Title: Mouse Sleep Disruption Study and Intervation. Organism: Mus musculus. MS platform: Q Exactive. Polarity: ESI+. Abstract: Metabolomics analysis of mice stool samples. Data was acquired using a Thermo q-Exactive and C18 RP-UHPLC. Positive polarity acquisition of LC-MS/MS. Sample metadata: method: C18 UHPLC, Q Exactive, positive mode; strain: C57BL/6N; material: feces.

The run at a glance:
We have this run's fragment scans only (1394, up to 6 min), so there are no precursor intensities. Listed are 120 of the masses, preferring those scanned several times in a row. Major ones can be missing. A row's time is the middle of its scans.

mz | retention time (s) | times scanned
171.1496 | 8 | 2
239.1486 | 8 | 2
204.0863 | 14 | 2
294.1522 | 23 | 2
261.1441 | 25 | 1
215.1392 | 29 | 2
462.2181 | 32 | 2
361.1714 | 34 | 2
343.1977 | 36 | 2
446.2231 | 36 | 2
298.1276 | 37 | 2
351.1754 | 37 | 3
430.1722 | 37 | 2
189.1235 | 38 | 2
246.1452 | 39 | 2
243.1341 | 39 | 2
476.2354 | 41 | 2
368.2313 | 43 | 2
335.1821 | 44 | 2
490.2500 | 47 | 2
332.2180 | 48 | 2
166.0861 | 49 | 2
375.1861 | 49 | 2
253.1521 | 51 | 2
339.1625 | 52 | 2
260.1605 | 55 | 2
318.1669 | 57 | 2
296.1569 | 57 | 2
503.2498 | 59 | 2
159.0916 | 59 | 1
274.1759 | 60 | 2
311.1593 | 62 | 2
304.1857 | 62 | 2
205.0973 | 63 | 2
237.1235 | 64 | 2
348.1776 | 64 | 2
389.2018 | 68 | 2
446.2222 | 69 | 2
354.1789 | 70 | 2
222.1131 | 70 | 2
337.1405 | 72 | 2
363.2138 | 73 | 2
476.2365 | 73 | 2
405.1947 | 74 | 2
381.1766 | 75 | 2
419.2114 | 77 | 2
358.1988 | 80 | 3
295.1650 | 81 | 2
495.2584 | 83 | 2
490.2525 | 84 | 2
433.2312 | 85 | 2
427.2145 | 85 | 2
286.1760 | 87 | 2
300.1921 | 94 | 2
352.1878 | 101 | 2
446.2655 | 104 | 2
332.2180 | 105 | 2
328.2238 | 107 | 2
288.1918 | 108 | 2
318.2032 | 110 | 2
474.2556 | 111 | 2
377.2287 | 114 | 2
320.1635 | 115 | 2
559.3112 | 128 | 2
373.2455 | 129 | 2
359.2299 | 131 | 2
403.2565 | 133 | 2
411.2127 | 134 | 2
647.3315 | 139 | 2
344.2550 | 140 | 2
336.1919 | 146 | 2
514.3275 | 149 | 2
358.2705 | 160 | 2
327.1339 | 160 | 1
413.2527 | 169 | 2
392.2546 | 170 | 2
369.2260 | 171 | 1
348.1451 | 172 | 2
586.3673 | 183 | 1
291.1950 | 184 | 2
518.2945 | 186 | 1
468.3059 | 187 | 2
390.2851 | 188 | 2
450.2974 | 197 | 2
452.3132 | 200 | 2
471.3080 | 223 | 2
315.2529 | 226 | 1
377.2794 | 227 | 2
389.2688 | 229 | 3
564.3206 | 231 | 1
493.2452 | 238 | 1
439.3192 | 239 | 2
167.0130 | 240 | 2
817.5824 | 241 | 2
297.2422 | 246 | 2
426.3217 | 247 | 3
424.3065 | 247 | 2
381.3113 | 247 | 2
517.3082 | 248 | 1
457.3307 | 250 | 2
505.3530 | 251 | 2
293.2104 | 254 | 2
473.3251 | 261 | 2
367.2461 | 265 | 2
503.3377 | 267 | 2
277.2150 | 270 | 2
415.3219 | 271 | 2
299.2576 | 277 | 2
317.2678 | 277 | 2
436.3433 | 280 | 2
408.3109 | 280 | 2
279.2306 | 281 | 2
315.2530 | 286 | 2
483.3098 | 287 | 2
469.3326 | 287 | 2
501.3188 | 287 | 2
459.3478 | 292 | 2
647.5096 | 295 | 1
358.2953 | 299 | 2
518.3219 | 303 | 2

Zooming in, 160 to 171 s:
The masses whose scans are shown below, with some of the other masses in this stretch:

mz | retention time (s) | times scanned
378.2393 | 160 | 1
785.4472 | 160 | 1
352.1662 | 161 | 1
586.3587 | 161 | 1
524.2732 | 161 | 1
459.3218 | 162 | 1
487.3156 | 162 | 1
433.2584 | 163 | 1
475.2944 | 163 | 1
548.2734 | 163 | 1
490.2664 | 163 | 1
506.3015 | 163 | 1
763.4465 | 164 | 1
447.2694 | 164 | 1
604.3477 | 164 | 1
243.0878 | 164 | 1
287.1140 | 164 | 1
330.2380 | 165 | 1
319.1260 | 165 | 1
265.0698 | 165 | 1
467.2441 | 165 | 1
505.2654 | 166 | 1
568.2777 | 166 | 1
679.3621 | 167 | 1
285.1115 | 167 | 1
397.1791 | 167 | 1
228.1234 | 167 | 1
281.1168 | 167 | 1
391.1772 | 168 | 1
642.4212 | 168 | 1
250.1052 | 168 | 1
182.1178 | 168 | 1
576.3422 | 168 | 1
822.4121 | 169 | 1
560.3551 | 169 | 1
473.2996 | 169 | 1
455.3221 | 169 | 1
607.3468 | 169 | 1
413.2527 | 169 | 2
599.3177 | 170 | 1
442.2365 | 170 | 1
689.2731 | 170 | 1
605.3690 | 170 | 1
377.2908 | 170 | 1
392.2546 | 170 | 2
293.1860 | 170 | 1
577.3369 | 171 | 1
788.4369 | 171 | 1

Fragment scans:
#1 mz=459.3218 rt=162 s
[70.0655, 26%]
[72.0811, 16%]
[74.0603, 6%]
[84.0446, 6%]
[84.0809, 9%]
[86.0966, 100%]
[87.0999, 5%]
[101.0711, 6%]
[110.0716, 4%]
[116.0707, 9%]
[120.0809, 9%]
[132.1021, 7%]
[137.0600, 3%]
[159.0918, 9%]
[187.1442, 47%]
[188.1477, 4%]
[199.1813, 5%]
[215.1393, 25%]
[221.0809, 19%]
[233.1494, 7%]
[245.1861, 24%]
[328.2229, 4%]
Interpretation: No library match. Candidate ion formulas, none certain: C27H43N2O4+, score 0.59. If right, neutral C27H42N2O4, [M+H]+. Under C27H43N2O4+: fragments: 245.1861 C12H25N2O3+, 221.0809 C12H13O4+, 215.1393 C10H19N2O3+, 187.1442 C9H19N2O2+, 86.0966 C5H12N+, 70.0655 C4H8N+.

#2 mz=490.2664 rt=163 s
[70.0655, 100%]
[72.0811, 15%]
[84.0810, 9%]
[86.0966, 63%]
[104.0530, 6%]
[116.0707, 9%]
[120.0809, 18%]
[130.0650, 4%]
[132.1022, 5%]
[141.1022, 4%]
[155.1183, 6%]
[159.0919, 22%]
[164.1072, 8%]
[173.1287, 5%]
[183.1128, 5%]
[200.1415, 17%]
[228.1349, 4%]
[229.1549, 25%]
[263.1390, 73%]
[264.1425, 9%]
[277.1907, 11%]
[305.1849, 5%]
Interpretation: Likely formula C24H35N5O6 ([M+H]+, ion C24H36N5O6+). This scan alone may not settle the call. (p = 0.90).
Ranked candidates for C24H35N5O6 [M+H]+: CCC(C)C(NC(=O)C(N)CC(N)=O)C(=O)N1CCCC1C(=O)NC(Cc1ccccc1)C(=O)O (in silico) (14%) | something else (86%)

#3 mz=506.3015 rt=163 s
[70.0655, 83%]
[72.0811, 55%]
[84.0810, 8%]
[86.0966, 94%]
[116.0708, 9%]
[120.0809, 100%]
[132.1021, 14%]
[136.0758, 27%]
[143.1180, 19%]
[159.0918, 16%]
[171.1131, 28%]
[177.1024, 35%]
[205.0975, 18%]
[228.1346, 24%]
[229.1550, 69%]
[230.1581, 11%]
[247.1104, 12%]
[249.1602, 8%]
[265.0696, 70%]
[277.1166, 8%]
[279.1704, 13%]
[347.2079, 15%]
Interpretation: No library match. Candidate ion formulas, none certain: C30H40N3O4+, score 0.28. Low-mass fragments fit 171.1131 C8H15N2O2+, 136.0758 C8H10NO+, 86.0966 C5H12N+, 72.0811 C4H10N+, 70.0655 C4H8N+. Commonly read as 136.0758 (tyrosine immonium), 86.0966 (leucine or isoleucine immonium), 70.0655 (proline immonium), though other structures fit.

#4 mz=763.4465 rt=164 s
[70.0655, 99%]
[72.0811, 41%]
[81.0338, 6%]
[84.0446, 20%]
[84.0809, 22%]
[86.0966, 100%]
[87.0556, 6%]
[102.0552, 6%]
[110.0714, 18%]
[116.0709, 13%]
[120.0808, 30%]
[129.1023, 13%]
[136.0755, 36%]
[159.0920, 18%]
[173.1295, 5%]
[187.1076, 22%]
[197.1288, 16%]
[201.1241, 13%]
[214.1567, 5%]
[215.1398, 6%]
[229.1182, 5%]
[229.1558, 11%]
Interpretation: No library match. No confident formula. Low-mass fragments fit 86.0966 C5H12N+, 84.0809 C5H10N+, 84.0446 C4H6NO+, 72.0811 C4H10N+, 70.0655 C4H8N+. Commonly read as 86.0966 (leucine or isoleucine immonium), 84.0809 (lysine or pipecolate immonium), 84.0446 (glutamate or glutamine fragment), though other structures fit.

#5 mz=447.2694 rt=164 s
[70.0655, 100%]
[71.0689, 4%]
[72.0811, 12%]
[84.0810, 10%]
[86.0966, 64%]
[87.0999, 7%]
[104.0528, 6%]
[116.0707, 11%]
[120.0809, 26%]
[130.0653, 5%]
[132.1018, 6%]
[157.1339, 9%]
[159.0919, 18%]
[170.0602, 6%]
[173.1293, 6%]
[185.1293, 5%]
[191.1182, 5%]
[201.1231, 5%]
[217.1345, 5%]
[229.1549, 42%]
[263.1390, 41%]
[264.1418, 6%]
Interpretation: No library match. Candidate ion formulas, none certain: C21H39N2O8+, score 0.31. Low-mass fragments fit 159.0919 C10H11N2+, 116.0707 C5H10NO2+, 86.0966 C5H12N+, 72.0811 C4H10N+, 70.0655 C4H8N+. Commonly read as 159.0919 (tryptophan immonium), 86.0966 (leucine or isoleucine immonium), 70.0655 (proline immonium), though other structures fit.

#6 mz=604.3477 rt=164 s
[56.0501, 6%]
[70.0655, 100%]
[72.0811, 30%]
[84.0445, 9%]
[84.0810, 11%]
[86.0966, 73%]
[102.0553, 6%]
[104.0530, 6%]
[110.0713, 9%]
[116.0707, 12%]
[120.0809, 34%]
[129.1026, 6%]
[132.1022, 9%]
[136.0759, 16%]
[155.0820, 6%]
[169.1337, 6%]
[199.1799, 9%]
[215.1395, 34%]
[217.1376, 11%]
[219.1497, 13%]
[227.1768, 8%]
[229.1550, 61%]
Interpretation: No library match. No confident formula. Low-mass fragments fit 136.0759 C8H10NO+, 116.0707 C5H10NO2+, 86.0966 C5H12N+, 72.0811 C4H10N+, 70.0655 C4H8N+. Commonly read as 136.0759 (tyrosine immonium), 86.0966 (leucine or isoleucine immonium), 70.0655 (proline immonium), though other structures fit.

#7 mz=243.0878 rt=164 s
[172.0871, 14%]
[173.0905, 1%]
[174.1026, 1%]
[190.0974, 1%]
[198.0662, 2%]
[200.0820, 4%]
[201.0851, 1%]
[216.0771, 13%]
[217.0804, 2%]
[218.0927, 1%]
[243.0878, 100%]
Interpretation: Level 2: lumichrome | C12H10N4O2 | [M+H]+ | c12cc(C)c(C)cc1nc1[nH]c(=O)[nH]c(=O)c1n2. Belongs to Pteridines and derivatives.

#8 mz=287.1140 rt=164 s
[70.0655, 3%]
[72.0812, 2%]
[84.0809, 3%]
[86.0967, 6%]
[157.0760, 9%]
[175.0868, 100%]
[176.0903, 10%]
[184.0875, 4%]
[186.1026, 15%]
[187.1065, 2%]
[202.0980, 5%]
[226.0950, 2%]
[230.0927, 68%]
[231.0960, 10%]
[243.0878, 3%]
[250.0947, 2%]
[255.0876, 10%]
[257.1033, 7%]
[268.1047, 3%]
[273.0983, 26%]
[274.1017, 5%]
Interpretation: Likely formula C14H14N4O3 ([M+H]+, ion C14H15N4O3+). (p = 0.74).
Ranked candidates for C14H14N4O3 [M+H]+: 10-(methoxymethyl)-7,8-dimethylbenzo[g]pteridine-2,4-dione, COCn1c2nc(=O)[nH]c(=O)c-2nc2cc(C)c(C)cc21 (24%) | something else (76%)

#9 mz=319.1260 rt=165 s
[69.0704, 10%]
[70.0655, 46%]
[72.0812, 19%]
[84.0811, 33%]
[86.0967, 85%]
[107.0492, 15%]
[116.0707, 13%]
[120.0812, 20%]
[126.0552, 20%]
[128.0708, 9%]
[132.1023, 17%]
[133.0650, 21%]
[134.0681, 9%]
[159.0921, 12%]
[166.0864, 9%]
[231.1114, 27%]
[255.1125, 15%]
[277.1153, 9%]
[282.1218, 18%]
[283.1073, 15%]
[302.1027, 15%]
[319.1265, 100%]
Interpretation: Ion formula probably C14H20N2NaO5+. (p = 0.70)

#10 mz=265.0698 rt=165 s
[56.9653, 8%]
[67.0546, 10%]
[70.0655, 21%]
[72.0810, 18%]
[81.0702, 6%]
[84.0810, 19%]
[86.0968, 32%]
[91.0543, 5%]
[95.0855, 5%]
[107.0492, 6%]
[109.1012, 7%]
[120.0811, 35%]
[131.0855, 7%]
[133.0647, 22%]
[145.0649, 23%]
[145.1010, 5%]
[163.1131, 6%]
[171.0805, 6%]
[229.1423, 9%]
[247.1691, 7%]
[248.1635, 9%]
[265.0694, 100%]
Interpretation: Comes out with scan 7, and the two masses fit one molecule, C12H10N4O2, as [M+H]+ there and [M+Na]+ here. The ion is then C12H10N4NaO2+.

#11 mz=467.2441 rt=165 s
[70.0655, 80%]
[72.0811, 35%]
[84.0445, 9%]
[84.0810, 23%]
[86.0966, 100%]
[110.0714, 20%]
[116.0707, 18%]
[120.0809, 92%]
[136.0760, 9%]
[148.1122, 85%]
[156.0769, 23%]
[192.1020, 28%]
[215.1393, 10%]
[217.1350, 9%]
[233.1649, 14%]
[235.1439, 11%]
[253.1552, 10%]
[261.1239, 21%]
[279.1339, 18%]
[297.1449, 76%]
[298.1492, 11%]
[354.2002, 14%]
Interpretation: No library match. Candidate ion formulas, none certain: C21H35N6O4S+, score 0.08. Low-mass fragments fit 156.0769 C6H10N3O2+, 148.1122 C10H14N+, 86.0966 C5H12N+, 72.0811 C4H10N+, 70.0655 C4H8N+. Commonly read as 86.0966 (leucine or isoleucine immonium), 70.0655 (proline immonium), though other structures fit.

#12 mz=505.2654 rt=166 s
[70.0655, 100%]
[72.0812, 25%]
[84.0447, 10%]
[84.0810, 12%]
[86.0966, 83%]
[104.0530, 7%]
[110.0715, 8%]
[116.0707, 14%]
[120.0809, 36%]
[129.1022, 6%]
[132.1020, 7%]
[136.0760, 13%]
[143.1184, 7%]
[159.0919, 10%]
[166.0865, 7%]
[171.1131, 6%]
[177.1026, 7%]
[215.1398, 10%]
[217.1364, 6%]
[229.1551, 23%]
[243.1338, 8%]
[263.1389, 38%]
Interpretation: Ion formula probably C25H37N4O7+. (p = 0.81)

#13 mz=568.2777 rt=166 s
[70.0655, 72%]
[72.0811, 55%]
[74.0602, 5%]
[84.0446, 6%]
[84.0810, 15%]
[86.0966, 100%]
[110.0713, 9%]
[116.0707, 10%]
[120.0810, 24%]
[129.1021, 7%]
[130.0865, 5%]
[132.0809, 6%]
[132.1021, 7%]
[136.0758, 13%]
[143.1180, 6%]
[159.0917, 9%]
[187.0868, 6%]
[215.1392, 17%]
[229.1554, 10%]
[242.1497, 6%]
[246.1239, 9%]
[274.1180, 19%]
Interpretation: Assigned product ions: 274.1180 C14H16N3O3+, 215.1392 C10H19N2O3+, 86.0966 C5H12N+, 84.0810 C5H10N+, 72.0811 C4H10N+, 70.0655 C4H8N+. Ion formula probably C29H38N5O7+. (p = 0.68)

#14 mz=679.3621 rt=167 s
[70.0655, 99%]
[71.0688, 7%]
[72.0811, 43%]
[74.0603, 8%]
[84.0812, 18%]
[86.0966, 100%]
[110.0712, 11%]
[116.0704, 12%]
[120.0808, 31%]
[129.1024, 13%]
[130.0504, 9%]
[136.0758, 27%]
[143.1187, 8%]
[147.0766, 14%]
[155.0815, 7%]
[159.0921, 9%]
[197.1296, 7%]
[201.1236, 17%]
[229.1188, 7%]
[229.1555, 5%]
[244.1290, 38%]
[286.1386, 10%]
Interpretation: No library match. No confident formula. Low-mass fragments fit 147.0766 C5H11N2O3+, 86.0966 C5H12N+, 84.0812 C5H10N+, 72.0811 C4H10N+, 70.0655 C4H8N+. Commonly read as 86.0966 (leucine or isoleucine immonium), 84.0812 (lysine or pipecolate immonium), 70.0655 (proline immonium), though other structures fit.

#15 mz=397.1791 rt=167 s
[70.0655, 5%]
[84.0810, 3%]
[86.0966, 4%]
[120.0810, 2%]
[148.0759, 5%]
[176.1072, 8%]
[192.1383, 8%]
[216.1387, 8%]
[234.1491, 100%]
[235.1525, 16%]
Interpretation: Ion formula probably C19H29N2O5S+. (p = 0.81)

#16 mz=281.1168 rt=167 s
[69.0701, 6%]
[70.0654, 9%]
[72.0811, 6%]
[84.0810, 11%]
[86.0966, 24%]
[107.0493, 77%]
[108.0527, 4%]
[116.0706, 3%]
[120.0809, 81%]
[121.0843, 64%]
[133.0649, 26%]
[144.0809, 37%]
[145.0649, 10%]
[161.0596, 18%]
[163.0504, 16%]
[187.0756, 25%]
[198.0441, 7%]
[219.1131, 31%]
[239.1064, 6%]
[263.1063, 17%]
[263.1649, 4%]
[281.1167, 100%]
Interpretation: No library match. No confident formula. Mass differences fit H2O to 263.1063. Low-mass fragments fit 144.0809 C10H10N+, 107.0493 C7H7O+, 86.0966 C5H12N+, 84.0810 C5H10N+, 70.0654 C4H8N+. Commonly read as 86.0966 (leucine or isoleucine immonium), though other structures fit.

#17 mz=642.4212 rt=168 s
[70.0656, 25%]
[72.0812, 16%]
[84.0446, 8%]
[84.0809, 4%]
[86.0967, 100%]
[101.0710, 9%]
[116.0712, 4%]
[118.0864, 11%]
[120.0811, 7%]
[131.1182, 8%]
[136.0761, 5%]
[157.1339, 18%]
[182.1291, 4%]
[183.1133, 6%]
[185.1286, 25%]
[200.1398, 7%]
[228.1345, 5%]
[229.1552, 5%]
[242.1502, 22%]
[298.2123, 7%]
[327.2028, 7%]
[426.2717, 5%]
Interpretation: Likely formula C30H55N7O8 ([M+H]+, ion C30H56N7O8+). (p = 0.96) Class: Carboxylic acids and derivatives.

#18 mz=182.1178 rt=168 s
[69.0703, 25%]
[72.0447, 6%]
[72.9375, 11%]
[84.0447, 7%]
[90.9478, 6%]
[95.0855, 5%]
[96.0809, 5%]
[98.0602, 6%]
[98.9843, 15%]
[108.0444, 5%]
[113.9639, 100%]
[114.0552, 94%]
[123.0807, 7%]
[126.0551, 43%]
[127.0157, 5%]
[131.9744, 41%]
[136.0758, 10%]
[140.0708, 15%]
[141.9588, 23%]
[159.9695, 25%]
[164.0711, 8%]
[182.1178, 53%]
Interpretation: Assigned product ions: 126.0551 C6H8NO2+, 114.0552 C5H8NO2+. Likely formula C10H15NO2 ([M+H]+, ion C10H16NO2+).

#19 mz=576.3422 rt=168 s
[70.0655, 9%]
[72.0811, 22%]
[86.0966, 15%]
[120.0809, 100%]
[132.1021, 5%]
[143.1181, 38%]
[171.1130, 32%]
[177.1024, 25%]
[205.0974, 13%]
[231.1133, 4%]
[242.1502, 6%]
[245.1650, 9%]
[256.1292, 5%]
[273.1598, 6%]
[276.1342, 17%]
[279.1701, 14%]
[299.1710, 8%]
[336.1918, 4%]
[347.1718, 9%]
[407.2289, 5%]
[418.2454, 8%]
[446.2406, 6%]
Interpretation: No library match. No confident formula. Low-mass fragments fit 143.1181 C7H15N2O+, 132.1021 C6H14NO2+, 86.0966 C5H12N+, 72.0811 C4H10N+, 70.0655 C4H8N+. Commonly read as 86.0966 (leucine or isoleucine immonium), though other structures fit.

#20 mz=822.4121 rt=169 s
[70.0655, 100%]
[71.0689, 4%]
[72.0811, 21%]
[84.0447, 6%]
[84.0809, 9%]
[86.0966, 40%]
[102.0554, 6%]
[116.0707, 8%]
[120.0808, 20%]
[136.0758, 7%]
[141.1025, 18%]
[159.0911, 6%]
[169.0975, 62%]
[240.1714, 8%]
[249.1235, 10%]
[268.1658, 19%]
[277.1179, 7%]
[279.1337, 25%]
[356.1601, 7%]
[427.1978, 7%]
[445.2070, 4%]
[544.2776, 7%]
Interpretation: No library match. No confident formula. Low-mass fragments fit 169.0975 C8H13N2O2+, 141.1025 C7H13N2O+, 86.0966 C5H12N+, 72.0811 C4H10N+, 70.0655 C4H8N+. Commonly read as 86.0966 (leucine or isoleucine immonium), 70.0655 (proline immonium), though other structures fit.

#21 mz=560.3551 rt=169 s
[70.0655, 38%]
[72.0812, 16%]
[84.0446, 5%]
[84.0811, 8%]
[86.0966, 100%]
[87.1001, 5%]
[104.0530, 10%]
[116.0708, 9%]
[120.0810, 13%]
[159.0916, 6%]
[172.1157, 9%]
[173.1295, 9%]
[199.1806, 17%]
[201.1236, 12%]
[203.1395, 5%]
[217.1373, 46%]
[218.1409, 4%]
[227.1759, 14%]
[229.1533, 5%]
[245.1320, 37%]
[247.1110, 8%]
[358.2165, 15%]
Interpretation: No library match. No confident formula. Low-mass fragments fit 116.0708 C5H10NO2+, 86.0966 C5H12N+, 84.0811 C5H10N+, 72.0812 C4H10N+, 70.0655 C4H8N+. Commonly read as 86.0966 (leucine or isoleucine immonium), 70.0655 (proline immonium), though other structures fit.

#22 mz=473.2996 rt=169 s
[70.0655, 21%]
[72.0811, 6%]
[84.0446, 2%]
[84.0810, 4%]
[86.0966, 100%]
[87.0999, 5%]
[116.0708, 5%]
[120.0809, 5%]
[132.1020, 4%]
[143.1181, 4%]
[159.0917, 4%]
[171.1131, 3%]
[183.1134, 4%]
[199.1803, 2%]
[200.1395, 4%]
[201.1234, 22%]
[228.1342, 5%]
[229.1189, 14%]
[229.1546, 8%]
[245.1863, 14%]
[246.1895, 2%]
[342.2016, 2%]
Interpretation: Ion formula probably C22H41N4O7+. This scan alone may not settle the call. (p = 0.81)

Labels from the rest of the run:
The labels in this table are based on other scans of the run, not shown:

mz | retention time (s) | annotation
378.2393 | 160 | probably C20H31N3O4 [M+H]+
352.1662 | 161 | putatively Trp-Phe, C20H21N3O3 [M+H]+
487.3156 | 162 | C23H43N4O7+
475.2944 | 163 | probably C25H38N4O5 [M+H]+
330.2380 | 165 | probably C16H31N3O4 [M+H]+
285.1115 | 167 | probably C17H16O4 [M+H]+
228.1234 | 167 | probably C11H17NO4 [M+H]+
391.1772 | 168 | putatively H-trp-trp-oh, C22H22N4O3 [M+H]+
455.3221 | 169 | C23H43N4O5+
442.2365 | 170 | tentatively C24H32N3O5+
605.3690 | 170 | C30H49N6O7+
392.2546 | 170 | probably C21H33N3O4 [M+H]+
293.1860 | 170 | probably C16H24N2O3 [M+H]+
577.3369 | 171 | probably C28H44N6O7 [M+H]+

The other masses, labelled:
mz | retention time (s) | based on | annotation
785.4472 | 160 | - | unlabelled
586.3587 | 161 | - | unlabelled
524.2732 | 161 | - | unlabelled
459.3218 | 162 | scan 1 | unlabelled
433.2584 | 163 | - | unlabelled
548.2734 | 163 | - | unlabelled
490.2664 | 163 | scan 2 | probably C24H35N5O6 [M+H]+
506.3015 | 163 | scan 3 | unlabelled
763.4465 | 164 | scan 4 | unlabelled
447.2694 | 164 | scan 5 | unlabelled
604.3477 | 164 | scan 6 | unlabelled
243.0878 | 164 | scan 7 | putatively lumichrome, C12H10N4O2 [M+H]+
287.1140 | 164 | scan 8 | probably C14H14N4O3 [M+H]+
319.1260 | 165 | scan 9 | tentatively C14H20N2NaO5+
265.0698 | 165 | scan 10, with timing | probably [M+Na]+ of the molecule that gives 243.0878 (putatively lumichrome)
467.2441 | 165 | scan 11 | unlabelled
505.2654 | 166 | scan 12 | tentatively C25H37N4O7+
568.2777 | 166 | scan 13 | tentatively C29H38N5O7+
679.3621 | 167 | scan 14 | unlabelled
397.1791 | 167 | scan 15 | tentatively C19H29N2O5S+
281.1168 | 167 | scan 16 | unlabelled
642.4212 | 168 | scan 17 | probably C30H55N7O8 [M+H]+
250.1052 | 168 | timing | probably [M+Na]+ of the molecule that gives 228.1234 (C11H17NO4)
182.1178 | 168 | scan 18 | probably C10H15NO2 [M+H]+
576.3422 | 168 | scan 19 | unlabelled
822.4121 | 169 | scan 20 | unlabelled
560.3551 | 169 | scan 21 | unlabelled
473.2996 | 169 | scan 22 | tentatively C22H41N4O7+
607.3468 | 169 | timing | probably [2M+Na]+ of the molecule that gives 293.1860 (C16H24N2O3)
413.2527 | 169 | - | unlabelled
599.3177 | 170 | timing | probably [M+Na]+ of the molecule that gives 577.3369 (C28H44N6O7)
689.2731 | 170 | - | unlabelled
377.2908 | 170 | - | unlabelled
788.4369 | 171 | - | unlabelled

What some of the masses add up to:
- At 164 s, 2 masses probably come from one molecule, putatively lumichrome (C12H10N4O2): 243.0878 [M+H]+ and 265.0698 [M+Na]+.
- At 167 s, 2 masses probably come from one molecule, C11H17NO4: 228.1234 [M+H]+ and 250.1052 [M+Na]+.
- At 170 s, 2 masses probably come from one molecule, C16H24N2O3: 293.1860 [M+H]+ and 607.3468 [2M+Na]+.
- At 171 s, 2 masses probably come from one molecule, C28H44N6O7: 577.3369 [M+H]+ and 599.3177 [M+Na]+.